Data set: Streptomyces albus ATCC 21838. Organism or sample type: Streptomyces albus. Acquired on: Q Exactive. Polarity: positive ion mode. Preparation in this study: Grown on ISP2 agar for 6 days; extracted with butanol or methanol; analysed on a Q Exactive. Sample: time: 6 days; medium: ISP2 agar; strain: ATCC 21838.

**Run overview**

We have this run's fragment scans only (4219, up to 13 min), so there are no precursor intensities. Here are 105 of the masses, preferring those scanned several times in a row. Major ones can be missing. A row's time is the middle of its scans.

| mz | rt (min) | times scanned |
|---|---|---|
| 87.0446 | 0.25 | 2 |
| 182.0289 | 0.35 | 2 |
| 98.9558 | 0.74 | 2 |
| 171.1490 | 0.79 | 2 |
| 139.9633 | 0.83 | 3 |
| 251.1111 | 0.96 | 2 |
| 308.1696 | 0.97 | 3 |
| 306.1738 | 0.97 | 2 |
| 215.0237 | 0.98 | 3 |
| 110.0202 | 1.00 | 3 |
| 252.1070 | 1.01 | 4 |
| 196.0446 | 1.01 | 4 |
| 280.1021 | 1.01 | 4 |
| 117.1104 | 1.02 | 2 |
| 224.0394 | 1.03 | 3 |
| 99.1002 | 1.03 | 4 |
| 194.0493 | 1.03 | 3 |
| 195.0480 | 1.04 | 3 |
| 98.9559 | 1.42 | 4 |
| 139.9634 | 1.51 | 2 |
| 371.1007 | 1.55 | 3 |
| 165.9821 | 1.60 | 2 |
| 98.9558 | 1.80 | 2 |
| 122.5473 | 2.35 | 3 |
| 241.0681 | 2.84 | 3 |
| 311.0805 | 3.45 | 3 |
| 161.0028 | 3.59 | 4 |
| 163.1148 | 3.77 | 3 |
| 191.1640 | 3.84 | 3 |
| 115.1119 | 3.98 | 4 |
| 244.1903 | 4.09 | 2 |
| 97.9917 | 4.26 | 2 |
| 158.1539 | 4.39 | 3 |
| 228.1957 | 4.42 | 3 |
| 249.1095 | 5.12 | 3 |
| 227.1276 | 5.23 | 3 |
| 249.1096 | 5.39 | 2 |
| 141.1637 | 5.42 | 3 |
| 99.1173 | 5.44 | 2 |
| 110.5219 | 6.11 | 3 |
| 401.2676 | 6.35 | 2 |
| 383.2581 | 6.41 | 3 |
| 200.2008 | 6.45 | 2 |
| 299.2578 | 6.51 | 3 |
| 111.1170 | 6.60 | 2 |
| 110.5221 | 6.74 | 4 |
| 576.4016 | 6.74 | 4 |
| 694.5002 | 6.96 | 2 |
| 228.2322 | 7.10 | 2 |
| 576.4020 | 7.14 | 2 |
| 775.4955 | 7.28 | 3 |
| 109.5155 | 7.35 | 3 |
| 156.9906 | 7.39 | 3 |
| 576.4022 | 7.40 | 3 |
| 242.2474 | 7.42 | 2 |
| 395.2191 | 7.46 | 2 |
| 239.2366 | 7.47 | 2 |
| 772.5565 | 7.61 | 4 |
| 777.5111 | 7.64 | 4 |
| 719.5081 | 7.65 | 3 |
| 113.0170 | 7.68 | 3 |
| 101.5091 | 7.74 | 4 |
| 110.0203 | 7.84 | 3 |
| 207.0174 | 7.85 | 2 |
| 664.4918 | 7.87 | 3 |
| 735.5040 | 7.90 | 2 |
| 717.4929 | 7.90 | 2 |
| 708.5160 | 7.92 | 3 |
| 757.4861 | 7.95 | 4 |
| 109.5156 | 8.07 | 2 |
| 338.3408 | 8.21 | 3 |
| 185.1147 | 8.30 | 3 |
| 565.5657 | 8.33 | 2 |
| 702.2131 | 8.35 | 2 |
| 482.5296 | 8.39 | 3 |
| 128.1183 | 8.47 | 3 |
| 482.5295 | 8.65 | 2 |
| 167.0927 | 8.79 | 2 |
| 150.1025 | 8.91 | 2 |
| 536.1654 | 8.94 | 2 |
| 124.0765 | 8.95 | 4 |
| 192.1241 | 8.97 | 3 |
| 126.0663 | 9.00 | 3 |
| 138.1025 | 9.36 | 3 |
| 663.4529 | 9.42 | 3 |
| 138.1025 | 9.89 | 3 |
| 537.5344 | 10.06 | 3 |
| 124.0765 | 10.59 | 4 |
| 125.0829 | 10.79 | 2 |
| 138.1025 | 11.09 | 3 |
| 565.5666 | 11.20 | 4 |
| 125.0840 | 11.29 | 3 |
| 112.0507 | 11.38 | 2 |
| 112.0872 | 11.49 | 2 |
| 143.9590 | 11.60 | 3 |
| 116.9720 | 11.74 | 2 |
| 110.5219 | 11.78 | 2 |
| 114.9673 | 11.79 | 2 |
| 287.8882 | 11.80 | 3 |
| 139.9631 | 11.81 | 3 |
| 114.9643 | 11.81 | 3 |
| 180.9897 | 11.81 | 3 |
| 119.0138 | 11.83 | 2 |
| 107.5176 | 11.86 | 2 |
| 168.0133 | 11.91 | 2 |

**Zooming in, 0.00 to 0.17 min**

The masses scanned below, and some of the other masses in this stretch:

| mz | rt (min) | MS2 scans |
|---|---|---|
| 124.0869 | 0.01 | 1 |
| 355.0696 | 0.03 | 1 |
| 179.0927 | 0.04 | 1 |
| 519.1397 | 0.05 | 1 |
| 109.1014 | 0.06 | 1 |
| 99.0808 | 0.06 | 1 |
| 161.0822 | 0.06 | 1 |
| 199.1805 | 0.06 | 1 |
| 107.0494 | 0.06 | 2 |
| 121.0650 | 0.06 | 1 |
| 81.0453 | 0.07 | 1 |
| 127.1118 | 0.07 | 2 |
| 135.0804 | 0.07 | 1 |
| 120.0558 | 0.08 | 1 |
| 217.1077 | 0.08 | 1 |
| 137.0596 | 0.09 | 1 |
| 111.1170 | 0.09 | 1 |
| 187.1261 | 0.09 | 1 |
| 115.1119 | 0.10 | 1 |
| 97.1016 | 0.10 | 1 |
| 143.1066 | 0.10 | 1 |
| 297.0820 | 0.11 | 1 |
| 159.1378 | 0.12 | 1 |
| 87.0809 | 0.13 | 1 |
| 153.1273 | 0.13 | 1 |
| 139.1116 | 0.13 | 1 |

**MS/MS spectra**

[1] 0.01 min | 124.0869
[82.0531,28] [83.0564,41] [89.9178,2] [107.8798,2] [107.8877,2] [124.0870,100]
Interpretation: Likely formula C6H9N3 ([M+H]+, ion C6H10N3+).

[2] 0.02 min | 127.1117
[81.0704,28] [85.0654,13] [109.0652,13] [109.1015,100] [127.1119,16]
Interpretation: Composition C8H15O+; not identified further.
Peaks:
127.1119 = precursor
109.1015 = C8H13+ loss of H2O
85.0654 = C5H9O+ loss of C3H6
81.0704 = C6H9+ loss of C2H6O

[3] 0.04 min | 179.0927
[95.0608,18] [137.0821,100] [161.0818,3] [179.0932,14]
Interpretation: Composition C8H11N4O+; not identified further.
Peaks:
179.0932 = precursor
137.0821 = C6H9N4+ loss of C2H2O
95.0608 = C5H7N2+ loss of C3H4N2O

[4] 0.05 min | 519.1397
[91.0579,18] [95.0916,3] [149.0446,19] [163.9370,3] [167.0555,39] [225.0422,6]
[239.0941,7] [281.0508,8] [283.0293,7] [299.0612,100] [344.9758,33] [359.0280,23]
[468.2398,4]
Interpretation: Likely siloxane background ion.

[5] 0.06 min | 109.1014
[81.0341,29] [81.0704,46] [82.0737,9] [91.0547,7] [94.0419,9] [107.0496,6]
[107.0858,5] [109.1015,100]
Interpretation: Ion formula probably C8H13+. A better scan would help confirm this.

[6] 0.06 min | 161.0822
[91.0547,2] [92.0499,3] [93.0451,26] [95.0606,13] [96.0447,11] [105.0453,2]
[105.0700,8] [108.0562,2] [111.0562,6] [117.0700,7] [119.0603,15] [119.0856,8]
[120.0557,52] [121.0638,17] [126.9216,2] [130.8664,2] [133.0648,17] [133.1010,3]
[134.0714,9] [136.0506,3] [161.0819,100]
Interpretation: Composition C8H9N4+; not identified further.
Peaks:
161.0819 = precursor
134.0714 = C7H8N3+ loss of HCN
121.0638 = C6H7N3+•
120.0557 = C6H6N3+ loss of C2H3N
119.0603 = C7H7N2+ loss of CH2N2
95.0606 = C5H7N2+ loss of C3H2N2
93.0451 = C5H5N2+ loss of C3H4N2
92.0499 = C6H6N+ loss of C2H3N3

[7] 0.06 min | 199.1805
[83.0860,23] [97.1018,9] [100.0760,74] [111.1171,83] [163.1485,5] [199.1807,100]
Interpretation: Ion formula probably C11H23N2O+. This spectrum alone may not be enough to confirm it.
Peaks:
199.1807 = precursor
111.1171 = C8H15+ loss of C3H8N2O
100.0760 = C5H10NO+ loss of C6H13N
97.1018 = C7H13+ loss of C4H10N2O
83.0860 = C6H11+ loss of C5H12N2O
Possible structures for C11H22N2O [M+H]+ (probability):
Cycluron, CN(C)C(=O)NC1CCCCCCC1 (0.16)
something else (0.84)

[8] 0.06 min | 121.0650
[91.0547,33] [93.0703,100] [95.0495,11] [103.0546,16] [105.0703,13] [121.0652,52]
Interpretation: Composition C8H9O+; not identified further. Class: Benzene and substituted derivatives.
Peaks:
121.0652 = precursor
103.0546 = C8H7+ loss of H2O
95.0495 = C6H7O+ loss of C2H2
93.0703 = C7H9+ loss of CO
91.0547 = C7H7+ loss of CH2O

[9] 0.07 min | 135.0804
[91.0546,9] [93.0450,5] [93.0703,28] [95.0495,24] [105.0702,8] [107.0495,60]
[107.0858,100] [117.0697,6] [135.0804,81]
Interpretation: Composition C9H11O+; not identified further.
Peaks:
135.0804 = precursor
117.0697 = C9H9+ loss of H2O
107.0858 = C8H11+ loss of CO
107.0495 = C7H7O+ loss of C2H4
105.0702 = C8H9+ loss of CH2O
95.0495 = C6H7O+ loss of C3H4
93.0703 = C7H9+ loss of C2H2O
91.0546 = C7H7+ loss of C2H4O

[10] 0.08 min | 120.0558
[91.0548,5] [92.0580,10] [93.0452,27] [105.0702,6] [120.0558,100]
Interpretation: Likely formula C6H5N3 ([M+H]+, ion C6H6N3+).
Peaks:
120.0558 = precursor
93.0452 = C5H5N2+ loss of HCN
Possible structures for C6H5N3 [M+H]+ (probability):
1H-imidazo[4,5-b]pyridine, c1cnc2nc[nH]c2c1 (0.05)
7H-pyrrolo[2,3-d]pyrimidine, c1ncc2cc[nH]c2n1 (0.04)
Pyrazolopyrimidine, c1cnc2ccnn2c1 (0.03)
something else (0.88)

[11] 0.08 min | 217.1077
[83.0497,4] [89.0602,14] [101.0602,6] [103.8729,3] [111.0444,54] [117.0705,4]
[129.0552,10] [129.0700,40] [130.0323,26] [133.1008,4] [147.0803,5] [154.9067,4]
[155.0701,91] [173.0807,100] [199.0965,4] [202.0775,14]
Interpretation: Ranked ion formulas (unconfirmed): C10H17O5+ 0.84. If right, neutral C10H16O5, [M+H]+. If C10H17O5+: assigned product ions: 173.0807 C8H13O4+, 155.0701 C8H11O3+, 129.0552 C6H9O3+, 111.0444 C6H7O2+, 101.0602 C5H9O2+, 89.0602 C4H9O2+, 83.0497 C5H7O+.

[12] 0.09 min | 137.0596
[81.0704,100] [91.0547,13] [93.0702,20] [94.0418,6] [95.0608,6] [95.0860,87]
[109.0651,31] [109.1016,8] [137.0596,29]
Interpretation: Composition C8H9O2+; not identified further.
Peaks:
137.0596 = precursor
109.0651 = C7H9O+ loss of CO
93.0702 = C7H9+ loss of CO2
91.0547 = C7H7+ loss of CH2O2
81.0704 = C6H9+ loss of C2O2

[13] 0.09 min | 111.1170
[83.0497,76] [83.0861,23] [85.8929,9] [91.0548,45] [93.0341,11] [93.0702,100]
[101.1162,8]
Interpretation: Ion formula probably C8H15+.

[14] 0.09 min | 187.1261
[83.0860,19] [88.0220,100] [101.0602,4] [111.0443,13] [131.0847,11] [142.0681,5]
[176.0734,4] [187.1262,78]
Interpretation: Likely 3-cyclohexyl-1,1-dimethylthiourea, CN(C)C(=S)NC1CCCCC1 (C9H18N2S, [M+H]+).
Peaks:
187.1262 = precursor
142.0681 = C7H12NS+ loss of C2H7N
88.0220 = C3H6NS+ loss of C6H13N
83.0860 = C6H11+ from *C1CCCCC1
Possible structures for C9H18N2S [M+H]+ (probability):
3-cyclohexyl-1,1-dimethylthiourea, CN(C)C(=S)NC1CCCCC1 (0.73)
something else (0.27)

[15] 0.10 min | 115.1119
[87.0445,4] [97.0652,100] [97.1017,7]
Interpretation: Ion formula probably C7H15O+. Some main peaks are unassigned, so the spectrum may be mixed.

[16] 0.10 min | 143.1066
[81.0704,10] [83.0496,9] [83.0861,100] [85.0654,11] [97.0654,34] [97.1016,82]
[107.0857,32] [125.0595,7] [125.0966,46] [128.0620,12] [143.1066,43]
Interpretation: Likely formula C8H14O2 ([M+H]+, ion C8H15O2+). Class: Lactones.
Peaks:
143.1066 = precursor
125.0966 = C8H13O+ loss of H2O
107.0857 = C8H11+ loss of 2 H2O
97.1016 = C7H13+ loss of CH2O2
97.0654 = C6H9O+ loss of C2H6O
85.0654 = C5H9O+ loss of C3H6O
83.0861 = C6H11+ loss of C2H4O2
83.0496 = C5H7O+ loss of C3H8O
81.0704 = C6H9+ loss of C2H6O2
Possible structures for C8H14O2 [M+H]+ (probability):
CCCC1CCCC(=O)O1 (0.38)
gamma-Octanolactone, CCCCC1CCC(=O)O1 (0.12)
something else (0.50)

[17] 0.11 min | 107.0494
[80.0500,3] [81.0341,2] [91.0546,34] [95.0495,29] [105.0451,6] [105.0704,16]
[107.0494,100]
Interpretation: Composition C7H7O+; not identified further.

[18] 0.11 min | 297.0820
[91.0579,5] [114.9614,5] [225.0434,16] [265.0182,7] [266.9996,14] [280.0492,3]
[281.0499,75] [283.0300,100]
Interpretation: Likely iron adduct ion: FeC10H25O4S+.

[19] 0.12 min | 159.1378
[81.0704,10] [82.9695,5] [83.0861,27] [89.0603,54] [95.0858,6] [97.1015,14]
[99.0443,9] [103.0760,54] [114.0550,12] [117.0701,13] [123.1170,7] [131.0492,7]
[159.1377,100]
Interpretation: Likely formula C9H18O2 ([M+H]+, ion C9H19O2+). Class: Fatty Acyls.
Peaks:
159.1377 = precursor
123.1170 = C9H15+ loss of 2 H2O
103.0760 = C5H11O2+ loss of C4H8
97.1015 = C7H13+ loss of C2H6O2
95.0858 = C7H11+
83.0861 = C6H11+ loss of C3H8O2
81.0704 = C6H9+

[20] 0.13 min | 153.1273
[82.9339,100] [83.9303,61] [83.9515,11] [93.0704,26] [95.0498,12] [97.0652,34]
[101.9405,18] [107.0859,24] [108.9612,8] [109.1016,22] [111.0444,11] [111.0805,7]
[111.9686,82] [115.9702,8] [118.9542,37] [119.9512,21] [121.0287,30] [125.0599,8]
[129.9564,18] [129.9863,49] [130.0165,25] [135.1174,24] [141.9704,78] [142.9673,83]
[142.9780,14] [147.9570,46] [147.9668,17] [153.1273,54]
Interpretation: Ion formula probably C10H17O+. Some main peaks are unassigned, so the spectrum may be mixed.

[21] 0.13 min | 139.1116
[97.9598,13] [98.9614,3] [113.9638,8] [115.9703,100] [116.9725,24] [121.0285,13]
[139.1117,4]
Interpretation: Likely formula C9H14O ([M+H]+, ion C9H15O+). Some main peaks are unassigned, so the spectrum may be mixed.

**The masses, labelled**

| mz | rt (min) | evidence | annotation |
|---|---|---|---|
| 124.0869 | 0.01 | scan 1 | probably C6H9N3 [M+H]+ |
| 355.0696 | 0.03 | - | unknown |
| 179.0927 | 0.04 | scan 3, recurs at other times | C8H11N4O+ (perhaps background, or a peak's tail) |
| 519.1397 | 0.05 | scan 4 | probably a siloxane background ion |
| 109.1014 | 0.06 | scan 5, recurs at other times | tentatively C8H13+ (perhaps background, or a peak's tail) |
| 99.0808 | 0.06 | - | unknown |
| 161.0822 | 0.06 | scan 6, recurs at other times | C8H9N4+ (perhaps background, or a peak's tail) |
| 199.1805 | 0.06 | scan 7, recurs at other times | tentatively C11H23N2O+ (perhaps background, or a peak's tail) |
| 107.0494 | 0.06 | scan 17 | probably C7H7O+ |
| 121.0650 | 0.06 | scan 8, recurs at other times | C8H9O+ (perhaps background, or a peak's tail) |
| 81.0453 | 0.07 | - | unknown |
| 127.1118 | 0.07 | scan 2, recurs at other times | C8H15O+ (perhaps background, or a peak's tail) |
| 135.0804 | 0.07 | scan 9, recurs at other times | C9H11O+ (perhaps background, or a peak's tail) |
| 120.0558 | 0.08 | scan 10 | probably C6H5N3 [M+H]+ |
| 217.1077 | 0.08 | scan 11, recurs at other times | unknown (perhaps background, or a peak's tail) |
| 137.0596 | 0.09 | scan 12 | C8H9O2+ |
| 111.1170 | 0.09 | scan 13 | tentatively C8H15+ |
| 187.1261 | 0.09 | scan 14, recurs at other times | likely 3-cyclohexyl-1,1-dimethylthiourea, C9H18N2S [M+H]+ (perhaps background, or a peak's tail) |
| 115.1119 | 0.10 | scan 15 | tentatively C7H15O+ (the spectrum may be mixed) |
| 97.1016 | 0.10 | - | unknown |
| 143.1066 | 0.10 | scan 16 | probably C8H14O2 [M+H]+ |
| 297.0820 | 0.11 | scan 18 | probably an iron adduct ion |
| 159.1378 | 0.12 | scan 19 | probably C9H18O2 [M+H]+ |
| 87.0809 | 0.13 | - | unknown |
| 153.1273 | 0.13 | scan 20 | tentatively C10H17O+ (the spectrum may be mixed) |
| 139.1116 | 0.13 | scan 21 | probably C9H14O [M+H]+ (the spectrum may be mixed) |